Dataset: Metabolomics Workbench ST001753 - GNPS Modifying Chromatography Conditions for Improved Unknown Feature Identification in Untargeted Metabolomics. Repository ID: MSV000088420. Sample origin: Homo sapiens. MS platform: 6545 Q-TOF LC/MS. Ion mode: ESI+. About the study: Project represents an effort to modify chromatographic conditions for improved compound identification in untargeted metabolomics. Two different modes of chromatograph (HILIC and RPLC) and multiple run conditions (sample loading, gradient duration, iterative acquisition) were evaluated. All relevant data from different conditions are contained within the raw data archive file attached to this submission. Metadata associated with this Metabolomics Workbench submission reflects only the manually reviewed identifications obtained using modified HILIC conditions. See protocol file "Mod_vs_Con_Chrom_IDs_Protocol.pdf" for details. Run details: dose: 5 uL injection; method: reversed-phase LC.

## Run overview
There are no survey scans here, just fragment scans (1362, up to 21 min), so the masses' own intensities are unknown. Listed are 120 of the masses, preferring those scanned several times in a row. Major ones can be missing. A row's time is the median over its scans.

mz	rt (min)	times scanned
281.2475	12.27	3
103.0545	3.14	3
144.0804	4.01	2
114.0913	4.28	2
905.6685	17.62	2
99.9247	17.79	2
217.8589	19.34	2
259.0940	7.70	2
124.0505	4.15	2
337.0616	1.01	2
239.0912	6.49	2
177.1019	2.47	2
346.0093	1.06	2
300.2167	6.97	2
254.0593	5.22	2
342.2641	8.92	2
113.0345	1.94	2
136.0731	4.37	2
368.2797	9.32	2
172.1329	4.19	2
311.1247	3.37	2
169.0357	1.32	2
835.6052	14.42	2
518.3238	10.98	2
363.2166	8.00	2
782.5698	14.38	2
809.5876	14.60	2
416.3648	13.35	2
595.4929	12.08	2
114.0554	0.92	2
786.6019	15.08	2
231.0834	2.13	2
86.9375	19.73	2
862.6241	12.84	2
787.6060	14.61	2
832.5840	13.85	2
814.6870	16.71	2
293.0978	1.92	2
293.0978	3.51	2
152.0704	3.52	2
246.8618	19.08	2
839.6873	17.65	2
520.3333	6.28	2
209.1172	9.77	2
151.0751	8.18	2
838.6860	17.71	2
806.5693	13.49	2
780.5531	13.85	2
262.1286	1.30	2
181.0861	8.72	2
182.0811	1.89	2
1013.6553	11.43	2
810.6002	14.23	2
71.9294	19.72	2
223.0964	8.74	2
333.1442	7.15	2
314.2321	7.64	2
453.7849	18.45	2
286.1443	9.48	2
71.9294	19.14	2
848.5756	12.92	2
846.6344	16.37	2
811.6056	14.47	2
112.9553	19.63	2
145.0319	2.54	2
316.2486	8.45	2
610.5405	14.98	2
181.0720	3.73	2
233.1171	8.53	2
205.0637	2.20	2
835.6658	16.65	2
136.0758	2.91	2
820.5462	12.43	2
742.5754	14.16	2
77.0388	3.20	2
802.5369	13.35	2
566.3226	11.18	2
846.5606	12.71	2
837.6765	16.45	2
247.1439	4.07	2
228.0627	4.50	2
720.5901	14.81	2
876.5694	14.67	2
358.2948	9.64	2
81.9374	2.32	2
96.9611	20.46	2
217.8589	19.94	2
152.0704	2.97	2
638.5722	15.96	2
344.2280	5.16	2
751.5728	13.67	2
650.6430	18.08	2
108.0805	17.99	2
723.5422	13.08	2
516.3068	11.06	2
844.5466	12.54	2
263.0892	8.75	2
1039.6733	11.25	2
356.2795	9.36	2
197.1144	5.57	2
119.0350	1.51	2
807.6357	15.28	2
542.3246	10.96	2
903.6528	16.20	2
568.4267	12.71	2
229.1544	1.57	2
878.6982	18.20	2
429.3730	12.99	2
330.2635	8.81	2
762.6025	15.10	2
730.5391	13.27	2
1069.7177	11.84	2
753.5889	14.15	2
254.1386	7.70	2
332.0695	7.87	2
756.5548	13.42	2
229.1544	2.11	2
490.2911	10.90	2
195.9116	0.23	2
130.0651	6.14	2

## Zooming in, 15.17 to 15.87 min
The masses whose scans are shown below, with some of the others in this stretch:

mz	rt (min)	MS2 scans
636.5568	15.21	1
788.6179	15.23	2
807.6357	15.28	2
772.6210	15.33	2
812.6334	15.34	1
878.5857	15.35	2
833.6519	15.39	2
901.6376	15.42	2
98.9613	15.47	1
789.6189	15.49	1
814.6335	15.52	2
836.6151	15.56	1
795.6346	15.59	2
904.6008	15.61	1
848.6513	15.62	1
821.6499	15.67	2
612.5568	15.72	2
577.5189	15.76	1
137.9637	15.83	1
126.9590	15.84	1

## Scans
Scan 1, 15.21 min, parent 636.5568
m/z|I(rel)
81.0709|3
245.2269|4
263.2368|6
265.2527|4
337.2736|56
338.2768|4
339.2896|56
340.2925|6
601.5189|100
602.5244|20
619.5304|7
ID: Fragments are those of a diacylglycerol. Mass fits DG 18:1_18:2, C39H70O5, as [M+NH4]+.
Annotated peaks:
  m/z 245.2269 C18H29+
  m/z 263.2368 C18H31O+
  m/z 337.2736 C21H37O3+
  m/z 339.2896 C21H39O3+
  m/z 601.5189 C39H69O4+
  m/z 619.5304 C39H71O5+

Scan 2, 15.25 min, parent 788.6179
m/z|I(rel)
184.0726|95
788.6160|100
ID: Ion C44H87NO8P+, likely [M+H]+ of C44H86NO8P; structure open. Likely class: Glycerophospholipids.
Annotated peaks:
  m/z 184.0726 C5H15NO4P+
  m/z 788.6160 C44H87NO8P+ precursor

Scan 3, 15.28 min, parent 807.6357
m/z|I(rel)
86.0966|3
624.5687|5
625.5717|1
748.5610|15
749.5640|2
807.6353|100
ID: Lipid SM 40:2;O2 (C45H89N2O6P, [M+Na]+); chains and positions are not fixed.
Annotated peaks:
  m/z 86.0966 C5H12N+
  m/z 748.5610 C42H80NNaO6P+
  m/z 807.6353 C45H89N2NaO6P+ precursor

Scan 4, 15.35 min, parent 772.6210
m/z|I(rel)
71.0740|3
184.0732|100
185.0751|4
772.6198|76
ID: ether phosphatidylcholine; PC O-36:2; C44H86NO7P; [M+H]+.
Annotated peaks:
  m/z 184.0732 C5H15NO4P+
  m/z 772.6198 C44H87NO7P+ precursor

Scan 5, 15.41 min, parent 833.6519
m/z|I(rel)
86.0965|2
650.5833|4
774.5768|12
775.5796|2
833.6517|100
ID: Ion C47H91N2NaO6P+, likely [M+Na]+ of C47H91N2O6P; structure open. Likely class: Sphingolipids.
Annotated peaks:
  m/z 86.0965 C5H12N+
  m/z 774.5768 C44H82NNaO6P+
  m/z 833.6517 C47H91N2NaO6P+ precursor

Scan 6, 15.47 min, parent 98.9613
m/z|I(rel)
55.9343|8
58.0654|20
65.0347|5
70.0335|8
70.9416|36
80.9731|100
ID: Likely inorganic or metal-containing ion.

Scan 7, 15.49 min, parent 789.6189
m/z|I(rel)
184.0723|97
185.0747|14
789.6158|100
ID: Probably PC 36:1, C44H86NO8P, as [M+H]+. The selected precursor is its M+1 isotope peak.

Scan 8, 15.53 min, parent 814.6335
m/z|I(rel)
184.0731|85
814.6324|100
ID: Ion C46H89NO8P+, likely [M+H]+ of C46H88NO8P; structure open. Likely class: Glycerophospholipids.
Annotated peaks:
  m/z 184.0731 C5H15NO4P+
  m/z 814.6324 C46H89NO8P+ precursor

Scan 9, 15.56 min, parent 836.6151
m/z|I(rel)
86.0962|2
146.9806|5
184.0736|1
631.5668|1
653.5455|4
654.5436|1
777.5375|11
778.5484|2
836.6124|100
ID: Appears at about the same time as scan 8, and the two masses fit one molecule, C46H88NO8P, as [M+H]+ there and [M+Na]+ here. So this ion is probably C46H88NNaO8P+.
Annotated peaks:
  m/z 86.0962 C5H12N+
  m/z 146.9806 C2H5NaO4P+
  m/z 631.5668 C41H75O4+
  m/z 777.5375 C43H79NaO8P+
  m/z 778.5484 C43H80NaO8P+•
  m/z 836.6124 C46H88NNaO8P+ precursor

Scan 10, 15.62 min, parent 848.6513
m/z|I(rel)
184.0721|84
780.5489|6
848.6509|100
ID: Lipid: PC O-42:6 (C50H90NO7P, [M+H]+).
Annotated peaks:
  m/z 184.0721 C5H15NO4P+
  m/z 848.6509 C50H91NO7P+ precursor

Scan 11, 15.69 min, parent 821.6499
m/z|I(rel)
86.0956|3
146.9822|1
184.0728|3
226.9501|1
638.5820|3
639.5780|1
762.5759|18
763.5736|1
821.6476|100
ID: Ion C46H91N2NaO6P+, likely [M+Na]+ of C46H91N2O6P; structure open. Likely class: Sphingolipids.
Annotated peaks:
  m/z 86.0956 C5H12N+
  m/z 146.9822 C2H5NaO4P+
  m/z 638.5820 C41H77NNaO2+
  m/z 762.5759 C43H82NNaO6P+
  m/z 763.5736 C42H81N2NaO6P+
  m/z 821.6476 C46H91N2NaO6P+ precursor

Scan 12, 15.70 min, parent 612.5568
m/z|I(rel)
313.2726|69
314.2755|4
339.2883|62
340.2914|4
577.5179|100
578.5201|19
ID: The fragments point to diacylglycerol: DG 16:0_18:1, C37H70O5, [M+NH4]+.
Annotated peaks:
  m/z 313.2726 C19H37O3+
  m/z 339.2883 C21H39O3+
  m/z 577.5179 C37H69O4+

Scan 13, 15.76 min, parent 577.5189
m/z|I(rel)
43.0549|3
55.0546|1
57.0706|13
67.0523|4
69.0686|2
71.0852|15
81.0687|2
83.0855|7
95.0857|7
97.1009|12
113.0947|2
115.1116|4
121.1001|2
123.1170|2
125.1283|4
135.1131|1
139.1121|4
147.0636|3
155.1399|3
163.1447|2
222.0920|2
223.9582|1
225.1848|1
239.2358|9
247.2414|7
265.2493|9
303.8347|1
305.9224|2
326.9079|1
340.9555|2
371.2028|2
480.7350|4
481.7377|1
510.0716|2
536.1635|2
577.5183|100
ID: The ion is C37H69O4+. Likely class: Glycerolipids.
Annotated peaks:
  m/z 43.0549 C3H7+
  m/z 55.0546 C4H7+
  m/z 57.0706 C4H9+
  m/z 71.0852 C5H11+
  m/z 81.0687 C6H9+
  m/z 83.0855 C6H11+
  m/z 95.0857 C7H11+
  m/z 97.1009 C7H13+
  m/z 115.1116 C7H15O+
  m/z 121.1001 C9H13+
  m/z 123.1170 C9H15+
  m/z 139.1121 C9H15O+
  m/z 225.1848 C14H25O2+
  m/z 239.2358 C16H31O+
  m/z 247.2414 C18H31+
  m/z 577.5183 C37H69O4+ precursor

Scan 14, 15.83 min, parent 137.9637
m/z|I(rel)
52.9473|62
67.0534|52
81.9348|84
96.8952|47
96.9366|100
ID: Likely inorganic or metal-containing ion.

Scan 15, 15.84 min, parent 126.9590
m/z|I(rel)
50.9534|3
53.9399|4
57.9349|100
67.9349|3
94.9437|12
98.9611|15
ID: Likely inorganic or metal-containing ion.

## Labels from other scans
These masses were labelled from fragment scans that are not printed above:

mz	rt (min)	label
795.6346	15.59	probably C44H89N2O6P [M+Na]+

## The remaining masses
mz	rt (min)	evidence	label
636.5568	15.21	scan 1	DG 18:1_18:2, C39H70O5 [M+NH4]+
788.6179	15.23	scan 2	probably C44H86NO8P [M+H]+
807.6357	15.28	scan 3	SM 40:2;O2, C45H89N2O6P [M+Na]+
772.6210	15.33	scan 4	PC O-36:2, C44H86NO7P [M+H]+
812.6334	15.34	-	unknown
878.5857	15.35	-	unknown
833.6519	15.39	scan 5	probably C47H91N2O6P [M+Na]+
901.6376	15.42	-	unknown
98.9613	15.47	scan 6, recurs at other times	probably an inorganic or metal-containing ion (perhaps background, or a peak's tail)
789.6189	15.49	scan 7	perhaps an isotope peak of C44H87NO8P+
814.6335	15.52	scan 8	probably C46H88NO8P [M+H]+
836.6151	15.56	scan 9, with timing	probably [M+Na]+ of the molecule that gives 814.6335 (C46H88NO8P)
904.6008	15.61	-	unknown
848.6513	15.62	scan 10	PC O-42:6, C50H90NO7P [M+H]+
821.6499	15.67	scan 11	probably C46H91N2O6P [M+Na]+
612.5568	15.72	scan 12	DG 16:0_18:1, C37H70O5 [M+NH4]+
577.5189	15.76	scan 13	C37H69O4+
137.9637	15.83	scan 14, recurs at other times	probably an inorganic or metal-containing ion (perhaps background, or a peak's tail)
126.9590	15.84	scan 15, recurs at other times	probably an inorganic or metal-containing ion (perhaps background, or a peak's tail)

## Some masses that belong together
- At 15.52 min, 2 masses probably come from one molecule, C46H88NO8P: 814.6335 [M+H]+ and 836.6151 [M+Na]+.